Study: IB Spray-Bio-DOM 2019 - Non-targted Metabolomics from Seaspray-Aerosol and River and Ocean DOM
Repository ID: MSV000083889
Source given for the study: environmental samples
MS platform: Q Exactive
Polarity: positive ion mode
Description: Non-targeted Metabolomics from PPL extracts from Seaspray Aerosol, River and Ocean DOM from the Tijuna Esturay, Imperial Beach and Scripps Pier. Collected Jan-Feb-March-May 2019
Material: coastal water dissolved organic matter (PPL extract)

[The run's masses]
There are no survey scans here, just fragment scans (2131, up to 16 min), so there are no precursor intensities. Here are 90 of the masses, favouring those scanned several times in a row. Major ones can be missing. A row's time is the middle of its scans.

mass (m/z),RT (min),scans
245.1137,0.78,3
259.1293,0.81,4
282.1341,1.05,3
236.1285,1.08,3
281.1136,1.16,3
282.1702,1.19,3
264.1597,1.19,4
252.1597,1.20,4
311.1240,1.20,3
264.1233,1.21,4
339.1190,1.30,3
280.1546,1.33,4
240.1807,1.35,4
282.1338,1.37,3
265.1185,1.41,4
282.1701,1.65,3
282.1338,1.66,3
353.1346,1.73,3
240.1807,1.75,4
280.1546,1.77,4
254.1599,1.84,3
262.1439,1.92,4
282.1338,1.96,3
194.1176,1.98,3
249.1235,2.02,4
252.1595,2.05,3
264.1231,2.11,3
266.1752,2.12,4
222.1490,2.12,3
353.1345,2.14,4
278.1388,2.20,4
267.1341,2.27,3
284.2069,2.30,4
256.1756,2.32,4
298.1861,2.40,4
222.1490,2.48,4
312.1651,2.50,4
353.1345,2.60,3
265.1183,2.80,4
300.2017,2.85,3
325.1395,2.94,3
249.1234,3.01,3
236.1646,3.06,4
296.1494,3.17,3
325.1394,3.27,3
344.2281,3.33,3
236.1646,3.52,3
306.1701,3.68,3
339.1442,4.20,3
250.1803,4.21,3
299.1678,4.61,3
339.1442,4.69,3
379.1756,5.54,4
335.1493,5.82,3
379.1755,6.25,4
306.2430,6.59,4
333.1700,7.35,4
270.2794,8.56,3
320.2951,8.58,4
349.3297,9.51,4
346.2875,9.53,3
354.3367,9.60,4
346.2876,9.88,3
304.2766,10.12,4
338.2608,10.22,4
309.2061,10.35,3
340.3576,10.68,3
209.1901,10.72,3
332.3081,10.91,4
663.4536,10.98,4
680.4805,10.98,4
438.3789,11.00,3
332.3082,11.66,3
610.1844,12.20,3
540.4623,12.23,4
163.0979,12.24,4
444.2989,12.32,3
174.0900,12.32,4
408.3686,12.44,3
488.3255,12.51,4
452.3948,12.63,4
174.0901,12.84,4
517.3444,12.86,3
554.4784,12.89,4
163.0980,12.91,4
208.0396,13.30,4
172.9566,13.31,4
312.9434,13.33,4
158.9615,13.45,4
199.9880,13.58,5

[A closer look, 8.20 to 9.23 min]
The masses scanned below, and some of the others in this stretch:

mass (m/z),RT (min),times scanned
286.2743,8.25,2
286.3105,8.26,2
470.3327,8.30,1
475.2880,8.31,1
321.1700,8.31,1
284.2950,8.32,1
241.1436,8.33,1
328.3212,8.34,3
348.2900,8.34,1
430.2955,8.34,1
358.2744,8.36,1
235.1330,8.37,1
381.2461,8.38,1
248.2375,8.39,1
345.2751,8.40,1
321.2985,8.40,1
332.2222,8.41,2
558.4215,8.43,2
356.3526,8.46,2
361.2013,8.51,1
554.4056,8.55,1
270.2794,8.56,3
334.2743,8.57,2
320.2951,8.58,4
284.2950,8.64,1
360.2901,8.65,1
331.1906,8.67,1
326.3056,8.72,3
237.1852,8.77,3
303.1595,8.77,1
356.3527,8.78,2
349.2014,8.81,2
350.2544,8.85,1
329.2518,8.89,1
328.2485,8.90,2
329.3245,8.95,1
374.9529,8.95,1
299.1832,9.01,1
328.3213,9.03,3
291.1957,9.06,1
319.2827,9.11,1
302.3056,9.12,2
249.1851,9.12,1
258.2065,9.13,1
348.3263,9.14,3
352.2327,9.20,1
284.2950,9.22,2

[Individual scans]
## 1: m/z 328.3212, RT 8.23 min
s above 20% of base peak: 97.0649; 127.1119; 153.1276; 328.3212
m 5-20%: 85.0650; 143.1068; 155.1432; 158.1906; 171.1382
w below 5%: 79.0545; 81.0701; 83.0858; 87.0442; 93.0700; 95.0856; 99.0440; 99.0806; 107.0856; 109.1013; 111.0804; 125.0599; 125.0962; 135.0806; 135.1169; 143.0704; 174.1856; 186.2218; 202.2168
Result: Best ion formula, uncertain: C20H42NO2+. Estimated probability 0.82.
Fragment ions:
  m/z 328.3212 C20H42NO2+ (precursor)
  m/z 202.2168 C12H28NO+ (loss of C8H14O)
  m/z 186.2218 C12H28N+ (loss of C8H14O2)
  m/z 174.1856 C10H24NO+ (loss of C10H18O)
  m/z 171.1382 C10H19O2+ (loss of C10H23N)
  m/z 158.1906 C10H24N+ (loss of C10H18O2)
  m/z 155.1432 C10H19O+ (loss of C10H23NO)
  m/z 153.1276 C10H17O+
  m/z 143.1068 C8H15O2+ (loss of C12H27N)
  m/z 135.1169 C10H15+
  m/z 127.1119 C8H15O+
  m/z 125.0962 C8H13O+
  m/z 109.1013 C8H13+
  m/z 107.0856 C8H11+
  m/z 99.0806 C6H11O+
  m/z 99.0440 C5H7O2+
  m/z 97.0649 C6H9O+
  m/z 95.0856 C7H11+
  m/z 93.0700 C7H9+
  m/z 87.0442 C4H7O2+
  m/z 85.0650 C5H9O+
  m/z 83.0858 C6H11+
  m/z 81.0701 C6H9+
  m/z 79.0545 C6H7+

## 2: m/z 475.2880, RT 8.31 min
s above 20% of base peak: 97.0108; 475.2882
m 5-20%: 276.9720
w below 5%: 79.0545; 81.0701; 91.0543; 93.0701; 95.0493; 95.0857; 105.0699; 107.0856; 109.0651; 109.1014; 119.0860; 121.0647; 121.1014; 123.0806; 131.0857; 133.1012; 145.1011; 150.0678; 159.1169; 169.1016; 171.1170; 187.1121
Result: The ion is C22H44NaO9+. Another ion of the same compound would help confirm this. Some main peaks are unassigned, so the spectrum may be mixed.

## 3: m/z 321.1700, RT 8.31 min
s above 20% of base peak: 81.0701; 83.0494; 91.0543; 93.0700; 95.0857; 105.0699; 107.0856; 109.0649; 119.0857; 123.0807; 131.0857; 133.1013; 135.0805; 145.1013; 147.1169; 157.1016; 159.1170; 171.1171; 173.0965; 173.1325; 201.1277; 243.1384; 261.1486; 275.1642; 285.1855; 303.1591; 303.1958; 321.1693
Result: Likely formula C18H24O5 ([M+H]+, ion C18H25O5+). Estimated probability 0.88.
Fragment ions:
  m/z 321.1693 C18H25O5+ (precursor)
  m/z 303.1591 C18H23O4+ (loss of H2O)
  m/z 275.1642 C17H23O3+ (loss of CH2O2)
  m/z 261.1486 C16H21O3+ (loss of C2H4O2)
  m/z 243.1384 C16H19O2+ (loss of C2H6O3)
  m/z 201.1277 C14H17O+ (loss of C4H8O4)
  m/z 173.1325 C13H17+ (loss of C5H8O5)
  m/z 173.0965 C12H13O+ (loss of C6H12O4)
  m/z 171.1171 C13H15+ (loss of C5H10O5)
  m/z 159.1170 C12H15+ (loss of C6H10O5)
  m/z 157.1016 C12H13+ (loss of C6H12O5)
  m/z 147.1169 C11H15+ (loss of C7H10O5)
  m/z 145.1013 C11H13+ (loss of C7H12O5)
  m/z 135.0805 C9H11O+ (loss of C9H14O4)
  m/z 133.1013 C10H13+ (loss of C8H12O5)
  m/z 131.0857 C10H11+ (loss of C8H14O5)
  m/z 123.0807 C8H11O+ (loss of C10H14O4)
  m/z 119.0857 C9H11+
  m/z 109.0649 C7H9O+
  m/z 107.0856 C8H11+
  m/z 105.0699 C8H9+
  m/z 95.0857 C7H11+
  m/z 93.0700 C7H9+
  m/z 91.0543 C7H7+
  m/z 83.0494 C5H7O+
  m/z 81.0701 C6H9+

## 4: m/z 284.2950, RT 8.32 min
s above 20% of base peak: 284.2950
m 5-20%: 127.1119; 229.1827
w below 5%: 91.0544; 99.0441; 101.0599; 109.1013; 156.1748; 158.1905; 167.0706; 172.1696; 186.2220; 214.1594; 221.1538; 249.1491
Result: Likely formula C18H38NO ([M]+, ion C18H38NO+). Estimated probability 0.85.
Structure candidates for C18H38NO [M]+, most likely first:
  CCCCCCCC[N+](C)(C)CCCCCCC(C)=O (in silico) 0.17
  not listed 0.83
Fragment ions:
  m/z 284.2950 C18H38NO+ (precursor)
  m/z 186.2220 C12H28N+ (loss of C6H10O)
  m/z 172.1696 C10H22NO+ (loss of C8H16)
  m/z 158.1905 C10H24N+ (loss of C8H14O)
  m/z 156.1748 C10H22N+ (loss of C8H16O)
  m/z 127.1119 C8H15O+ (loss of C10H23N)
  m/z 109.1013 C8H13+

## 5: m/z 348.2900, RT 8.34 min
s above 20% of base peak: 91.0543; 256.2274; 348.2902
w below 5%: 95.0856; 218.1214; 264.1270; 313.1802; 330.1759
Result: Likely formula C22H38NO2 ([M]+, ion C22H38NO2+). Estimated probability 0.95.
Structure candidates for C22H38NO2 [M]+, most likely first:
  C[N+](C)(CCCCCCCCCCCCC(=O)O)Cc1ccccc1 (in silico) 0.19
  not listed 0.81
Fragment ions:
  m/z 348.2902 C22H38NO2+ (precursor)
  m/z 256.2274 C15H30NO2+ (loss of C7H8)
  m/z 91.0543 C7H7+

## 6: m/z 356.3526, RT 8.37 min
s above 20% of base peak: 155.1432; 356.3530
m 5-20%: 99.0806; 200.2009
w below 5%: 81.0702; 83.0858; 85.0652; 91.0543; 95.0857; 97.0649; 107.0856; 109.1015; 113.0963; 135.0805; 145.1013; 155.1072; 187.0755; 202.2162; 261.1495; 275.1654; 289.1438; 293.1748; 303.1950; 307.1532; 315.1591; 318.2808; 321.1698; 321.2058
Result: Best ion formula, uncertain: C22H46NO2+. Estimated probability 0.82.
Fragment ions:
  m/z 356.3530 C22H46NO2+ (precursor)
  m/z 202.2162 C12H28NO+ (loss of C10H18O)
  m/z 200.2009 C12H26NO+ (loss of C10H20O)
  m/z 155.1432 C10H19O+
  m/z 155.1072 C9H15O2+
  m/z 113.0963 C7H13O+
  m/z 109.1015 C8H13+
  m/z 107.0856 C8H11+
  m/z 99.0806 C6H11O+
  m/z 97.0649 C6H9O+
  m/z 95.0857 C7H11+
  m/z 91.0543 C7H7+
  m/z 85.0652 C5H9O+
  m/z 83.0858 C6H11+
  m/z 81.0702 C6H9+

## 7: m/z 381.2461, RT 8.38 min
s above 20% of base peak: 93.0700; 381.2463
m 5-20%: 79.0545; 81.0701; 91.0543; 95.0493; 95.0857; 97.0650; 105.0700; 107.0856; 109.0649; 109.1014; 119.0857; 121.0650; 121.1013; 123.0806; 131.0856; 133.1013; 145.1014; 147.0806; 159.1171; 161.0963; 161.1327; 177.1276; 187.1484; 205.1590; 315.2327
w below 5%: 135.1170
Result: Tentative formulas, best first: C22H37O3S+, score 0.55. Under C22H37O3S+: peaks explained: 315.2327 C21H31O2+, 205.1590 C14H21O+, 187.1484 C14H19+, 177.1276 C12H17O+, 161.1327 C12H17+, 161.0963 C11H13O+, 159.1171 C12H15+, 147.0806 C10H11O+, 145.1014 C11H13+, 135.1170 C10H15+, 133.1013 C10H13+, 131.0856 C10H11+, 123.0806 C8H11O+, 121.1013 C9H13+, 121.0650 C8H9O+, 119.0857 C9H11+, 109.1014 C8H13+, 109.0649 C7H9O+, 107.0856 C8H11+, 105.0700 C8H9+, 97.0650 C6H9O+, 95.0857 C7H11+, 95.0493 C6H7O+, 93.0700 C7H9+, 91.0543 C7H7+, 81.0701 C6H9+, 79.0545 C6H7+. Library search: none.

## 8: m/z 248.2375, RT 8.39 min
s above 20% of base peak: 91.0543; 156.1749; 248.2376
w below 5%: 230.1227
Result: Tentatively Benzyl-dimethyl-octylammonium, CCCCCCCC[N+](C)(C)Cc1ccccc1 (C17H30N, [M]+). Estimated probability 0.57.
Structure candidates for C17H30N [M]+, most likely first:
  Benzyl-dimethyl-octylammonium, CCCCCCCC[N+](C)(C)Cc1ccccc1 0.57
  not listed 0.43
Fragment ions:
  m/z 248.2376 C17H30N+ (precursor)
  m/z 156.1749 C10H22N+ (loss of C7H8)
  m/z 91.0543 C7H7+ (loss of C10H23N)

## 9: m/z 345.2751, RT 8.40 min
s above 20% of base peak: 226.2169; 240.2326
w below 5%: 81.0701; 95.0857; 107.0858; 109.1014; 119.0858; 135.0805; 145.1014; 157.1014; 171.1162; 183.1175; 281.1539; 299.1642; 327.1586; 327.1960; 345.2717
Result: Best ion formula, uncertain: C18H37N2O4+. Estimated probability 0.56.
Fragment ions:
  m/z 345.2717 C18H37N2O4+ (precursor)
  m/z 240.2326 C15H30NO+ (loss of C3H7NO3)
  m/z 226.2169 C14H28NO+ (loss of C4H9NO3)

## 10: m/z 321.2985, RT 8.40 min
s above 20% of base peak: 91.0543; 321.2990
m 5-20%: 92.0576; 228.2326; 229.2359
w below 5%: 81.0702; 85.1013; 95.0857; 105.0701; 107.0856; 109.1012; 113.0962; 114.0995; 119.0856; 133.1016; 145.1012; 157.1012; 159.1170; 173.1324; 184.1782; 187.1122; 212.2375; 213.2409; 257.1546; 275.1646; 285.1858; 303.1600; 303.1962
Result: The ion is C21H38NO+. Estimated probability 0.94. Class: Benzene and substituted derivatives. The selected precursor is its M+1 isotope peak.

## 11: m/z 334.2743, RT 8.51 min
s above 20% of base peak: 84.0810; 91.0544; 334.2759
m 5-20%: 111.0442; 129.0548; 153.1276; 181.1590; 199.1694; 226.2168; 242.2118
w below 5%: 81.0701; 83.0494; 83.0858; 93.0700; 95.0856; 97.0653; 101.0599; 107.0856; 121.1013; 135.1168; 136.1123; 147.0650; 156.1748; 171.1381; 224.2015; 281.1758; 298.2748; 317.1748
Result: Likely formula C21H36NO2 ([M]+, ion C21H36NO2+). Estimated probability 0.84. Class: Benzene and substituted derivatives.
Fragment ions:
  m/z 334.2759 C21H36NO2+ (precursor)
  m/z 242.2118 C14H28NO2+ (loss of C7H8)
  m/z 226.2168 C14H28NO+ (loss of C7H8O)
  m/z 224.2015 C14H26NO+ (loss of C7H10O)
  m/z 199.1694 C12H23O2+ (loss of C9H13N)
  m/z 181.1590 C12H21O+ (loss of C9H15NO)
  m/z 171.1381 C10H19O2+ (loss of C11H17N)
  m/z 156.1748 C10H22N+ (loss of C11H14O2)
  m/z 153.1276 C10H17O+ (loss of C11H19NO)
  m/z 136.1123 C9H14N+ (loss of C12H22O2)
  m/z 135.1168 C10H15+ (loss of C11H21NO2)
  m/z 121.1013 C9H13+
  m/z 111.0442 C6H7O2+
  m/z 107.0856 C8H11+
  m/z 101.0599 C5H9O2+
  m/z 97.0653 C6H9O+
  m/z 95.0856 C7H11+
  m/z 93.0700 C7H9+
  m/z 91.0544 C7H7+
  m/z 84.0810 C5H10N+
  m/z 83.0858 C6H11+
  m/z 83.0494 C5H7O+
  m/z 81.0701 C6H9+

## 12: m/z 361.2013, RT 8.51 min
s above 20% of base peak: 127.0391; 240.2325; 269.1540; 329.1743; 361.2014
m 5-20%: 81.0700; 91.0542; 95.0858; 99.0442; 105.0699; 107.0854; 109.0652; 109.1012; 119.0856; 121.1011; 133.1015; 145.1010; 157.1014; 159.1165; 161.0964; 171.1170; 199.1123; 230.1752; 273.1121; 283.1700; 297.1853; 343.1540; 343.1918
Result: Likely formula C21H28O5 ([M+H]+, ion C21H29O5+). Estimated probability 0.74.
Fragment ions:
  m/z 361.2014 C21H29O5+ (precursor)
  m/z 329.1743 C20H25O4+ (loss of CH4O)
  m/z 297.1853 C20H25O2+ (loss of CH2O2 + H2O)
  m/z 283.1700 C19H23O2+ (loss of C2H6O3)
  m/z 273.1121 C16H17O4+ (loss of C5H12O)
  m/z 269.1540 C18H21O2+ (loss of C3H8O3)
  m/z 199.1123 C14H15O+ (loss of C7H14O4)
  m/z 171.1170 C13H15+ (loss of C8H14O5)
  m/z 161.0964 C11H13O+
  m/z 159.1165 C12H15+
  m/z 157.1014 C12H13+
  m/z 145.1010 C11H13+
  m/z 133.1015 C10H13+
  m/z 127.0391 C6H7O3+
  m/z 121.1011 C9H13+
  m/z 119.0856 C9H11+
  m/z 109.1012 C8H13+
  m/z 109.0652 C7H9O+
  m/z 107.0854 C8H11+
  m/z 105.0699 C8H9+
  m/z 99.0442 C5H7O2+
  m/z 95.0858 C7H11+
  m/z 91.0542 C7H7+
  m/z 81.0700 C6H9+

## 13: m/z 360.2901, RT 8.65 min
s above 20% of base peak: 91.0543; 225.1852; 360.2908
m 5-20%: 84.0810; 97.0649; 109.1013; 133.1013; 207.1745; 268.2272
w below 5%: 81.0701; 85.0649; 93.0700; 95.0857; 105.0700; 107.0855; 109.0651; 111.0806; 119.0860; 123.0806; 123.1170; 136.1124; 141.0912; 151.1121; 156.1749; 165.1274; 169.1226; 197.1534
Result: The ion is C23H38NO2+. Estimated probability 0.99. Class: Benzene and substituted derivatives.
Fragment ions:
  m/z 360.2908 C23H38NO2+ (precursor)
  m/z 268.2272 C16H30NO2+ (loss of C7H8)
  m/z 225.1852 C14H25O2+ (loss of C9H13N)
  m/z 207.1745 C14H23O+ (loss of C9H15NO)
  m/z 169.1226 C10H17O2+ (loss of C13H21N)
  m/z 151.1121 C10H15O+
  m/z 133.1013 C10H13+
  m/z 123.0806 C8H11O+
  m/z 109.1013 C8H13+
  m/z 107.0855 C8H11+
  m/z 105.0700 C8H9+
  m/z 97.0649 C6H9O+
  m/z 95.0857 C7H11+
  m/z 91.0543 C7H7+
  m/z 84.0810 C5H10N+
  m/z 81.0701 C6H9+

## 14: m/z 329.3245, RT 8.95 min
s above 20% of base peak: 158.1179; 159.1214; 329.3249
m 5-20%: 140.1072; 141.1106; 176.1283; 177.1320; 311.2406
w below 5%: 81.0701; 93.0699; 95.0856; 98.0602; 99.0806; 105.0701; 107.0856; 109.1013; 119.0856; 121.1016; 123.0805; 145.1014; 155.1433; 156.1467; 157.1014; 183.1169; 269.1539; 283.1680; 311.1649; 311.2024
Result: Best ion formula, uncertain: C20H42NO2+. The selected precursor is its M+1 isotope peak.

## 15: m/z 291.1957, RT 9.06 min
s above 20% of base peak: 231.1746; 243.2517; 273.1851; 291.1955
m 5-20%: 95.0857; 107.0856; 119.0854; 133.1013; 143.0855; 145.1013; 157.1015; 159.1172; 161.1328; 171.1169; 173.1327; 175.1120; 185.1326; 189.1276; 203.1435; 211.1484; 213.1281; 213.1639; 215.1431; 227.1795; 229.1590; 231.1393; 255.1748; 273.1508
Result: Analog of androstanedione (CC12CCC3C(CCC4CC(=O)CCC43C)C1CCC2=O); mass difference +1.9793, +O -CH2. Ion C18H27O3+, neutral C18H26O3. The link is tentative.
Fragment ions:
  m/z 291.1955 C18H27O3+ (precursor)
  m/z 273.1851 C18H25O2+ (loss of H2O)
  m/z 255.1748 C18H23O+ (loss of 2 H2O)
  m/z 231.1746 C16H23O+ (loss of C2H4O2)
  m/z 229.1590 C16H21O+ (loss of C2H6O2)
  m/z 227.1795 C17H23+ (loss of CH2O2 + H2O)
  m/z 215.1431 C15H19O+ (loss of C3H8O2)
  m/z 213.1639 C16H21+ (loss of C2H6O3)
  m/z 213.1281 C15H17O+
  m/z 211.1484 C16H19+
  m/z 203.1435 C14H19O+ (loss of C4H8O2)
  m/z 189.1276 C13H17O+ (loss of C5H10O2)
  m/z 185.1326 C14H17+ (loss of C4H10O3)
  m/z 175.1120 C12H15O+ (loss of C6H12O2)
  m/z 173.1327 C13H17+ (loss of C5H10O3)
  m/z 171.1169 C13H15+ (loss of C5H12O3)
  m/z 161.1328 C12H17+ (loss of C6H10O3)
  m/z 159.1172 C12H15+ (loss of C6H12O3)
  m/z 157.1015 C12H13+ (loss of C6H14O3)
  m/z 145.1013 C11H13+ (loss of C7H14O3)
  m/z 133.1013 C10H13+ (loss of C8H14O3)
  m/z 119.0854 C9H11+ (loss of C9H16O3)
  m/z 107.0856 C8H11+ (loss of C10H16O3)
  m/z 95.0857 C7H11+ (loss of C11H16O3)

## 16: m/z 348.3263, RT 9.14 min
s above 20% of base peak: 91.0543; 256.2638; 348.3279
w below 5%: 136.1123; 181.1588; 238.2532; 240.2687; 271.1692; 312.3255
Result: The ion is C23H42NO+. Estimated probability 1.00.
Fragment ions:
  m/z 348.3279 C23H42NO+ (precursor)
  m/z 256.2638 C16H34NO+ (loss of C7H8)
  m/z 240.2687 C16H34N+ (loss of C7H8O)
  m/z 91.0543 C7H7+

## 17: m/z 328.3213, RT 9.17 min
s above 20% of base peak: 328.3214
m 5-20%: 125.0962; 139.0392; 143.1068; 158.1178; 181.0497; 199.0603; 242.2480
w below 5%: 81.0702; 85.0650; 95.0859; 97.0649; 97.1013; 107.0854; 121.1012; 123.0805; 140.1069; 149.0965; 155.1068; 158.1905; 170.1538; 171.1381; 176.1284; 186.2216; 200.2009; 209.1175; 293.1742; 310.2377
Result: The ion is C20H42NO2+. Estimated probability 0.91.
Fragment ions:
  m/z 328.3214 C20H42NO2+ (precursor)
  m/z 242.2480 C15H32NO+ (loss of C5H10O)
  m/z 200.2009 C12H26NO+ (loss of C8H16O)
  m/z 186.2216 C12H28N+ (loss of C8H14O2)
  m/z 171.1381 C10H19O2+ (loss of C10H23N)
  m/z 170.1538 C10H20NO+ (loss of C10H22O)
  m/z 158.1905 C10H24N+ (loss of C10H18O2)
  m/z 158.1178 C8H16NO2+ (loss of C12H26)
  m/z 155.1068 C9H15O2+
  m/z 143.1068 C8H15O2+ (loss of C12H27N)
  m/z 140.1069 C8H14NO+
  m/z 125.0962 C8H13O+
  m/z 123.0805 C8H11O+
  m/z 121.1012 C9H13+
  m/z 107.0854 C8H11+
  m/z 97.1013 C7H13+
  m/z 97.0649 C6H9O+
  m/z 95.0859 C7H11+
  m/z 85.0650 C5H9O+
  m/z 81.0702 C6H9+

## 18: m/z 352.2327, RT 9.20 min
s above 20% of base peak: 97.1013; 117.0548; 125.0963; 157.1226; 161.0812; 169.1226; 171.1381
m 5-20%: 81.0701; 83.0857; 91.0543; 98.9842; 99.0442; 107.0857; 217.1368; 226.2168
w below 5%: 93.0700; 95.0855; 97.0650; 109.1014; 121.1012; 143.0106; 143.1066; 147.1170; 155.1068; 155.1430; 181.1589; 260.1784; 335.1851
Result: Likely formula C16H30O7 ([M+NH4]+, ion C16H34NO7+). Estimated probability 0.95.
Fragment ions:
  m/z 226.2168 C14H28NO+ (loss of C2H6O6)
  m/z 171.1381 C10H19O2+ (loss of C6H15NO5)
  m/z 169.1226 C10H17O2+
  m/z 161.0812 C7H13O4+ (loss of C9H21NO3)
  m/z 157.1226 C9H17O2+ (loss of C7H17NO5)
  m/z 155.1430 C10H19O+ (loss of C6H15NO6)
  m/z 125.0963 C8H13O+
  m/z 121.1012 C9H13+
  m/z 117.0548 C5H9O3+
  m/z 107.0857 C8H11+
  m/z 99.0442 C5H7O2+
  m/z 97.1013 C7H13+
  m/z 97.0650 C6H9O+
  m/z 95.0855 C7H11+
  m/z 91.0543 C7H7+
  m/z 83.0857 C6H11+
  m/z 81.0701 C6H9+

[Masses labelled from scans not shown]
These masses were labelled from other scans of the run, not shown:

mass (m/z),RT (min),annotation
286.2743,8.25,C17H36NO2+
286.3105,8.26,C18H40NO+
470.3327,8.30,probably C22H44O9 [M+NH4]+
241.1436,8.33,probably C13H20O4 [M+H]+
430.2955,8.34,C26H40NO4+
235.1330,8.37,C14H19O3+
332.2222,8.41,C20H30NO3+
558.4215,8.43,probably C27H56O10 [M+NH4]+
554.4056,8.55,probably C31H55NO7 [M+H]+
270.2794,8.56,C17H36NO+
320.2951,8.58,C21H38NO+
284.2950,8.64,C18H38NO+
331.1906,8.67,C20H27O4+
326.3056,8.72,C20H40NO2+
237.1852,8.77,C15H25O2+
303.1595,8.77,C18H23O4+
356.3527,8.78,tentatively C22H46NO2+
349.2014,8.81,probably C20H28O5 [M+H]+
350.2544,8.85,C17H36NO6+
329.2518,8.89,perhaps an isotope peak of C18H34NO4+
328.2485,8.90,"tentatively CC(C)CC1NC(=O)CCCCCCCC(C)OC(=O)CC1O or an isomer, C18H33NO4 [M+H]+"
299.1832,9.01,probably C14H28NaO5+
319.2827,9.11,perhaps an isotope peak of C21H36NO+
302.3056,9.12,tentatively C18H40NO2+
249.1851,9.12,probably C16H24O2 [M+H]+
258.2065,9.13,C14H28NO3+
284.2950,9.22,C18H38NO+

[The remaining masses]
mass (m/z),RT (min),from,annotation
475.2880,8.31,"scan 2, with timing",probably [M+Na]+ of the molecule that gives 470.3327 (C22H44O9)
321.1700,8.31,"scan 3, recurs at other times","probably C18H24O5 [M+H]+ (perhaps background, or a peak's tail)"
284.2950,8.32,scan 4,probably C18H38NO [M]+
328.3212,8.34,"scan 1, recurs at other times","tentatively C20H42NO2+ (perhaps background, or a peak's tail)"
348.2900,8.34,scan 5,probably C22H38NO2 [M]+
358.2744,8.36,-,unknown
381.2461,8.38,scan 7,unknown
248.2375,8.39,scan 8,"tentatively Benzyl-dimethyl-octylammonium, C17H30N [M]+, usually a lab contaminant"
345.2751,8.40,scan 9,tentatively C18H37N2O4+
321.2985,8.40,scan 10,perhaps an isotope peak of C21H38NO+
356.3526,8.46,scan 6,tentatively C22H46NO2+
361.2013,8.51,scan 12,probably C21H28O5 [M+H]+
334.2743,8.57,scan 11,probably C21H36NO2 [M]+
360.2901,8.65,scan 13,C23H38NO2+
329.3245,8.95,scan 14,perhaps an isotope peak of C20H42NO2+
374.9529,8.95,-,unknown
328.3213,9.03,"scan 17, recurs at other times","C20H42NO2+ (perhaps background, or a peak's tail)"
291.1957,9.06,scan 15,C18H27O3+
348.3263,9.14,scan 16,C23H42NO+
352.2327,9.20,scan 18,probably C16H30O7 [M+NH4]+

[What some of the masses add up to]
- At 8.30 min, 2 masses probably come from one molecule, C22H44O9: 470.3327 [M+NH4]+ and 475.2880 [M+Na]+.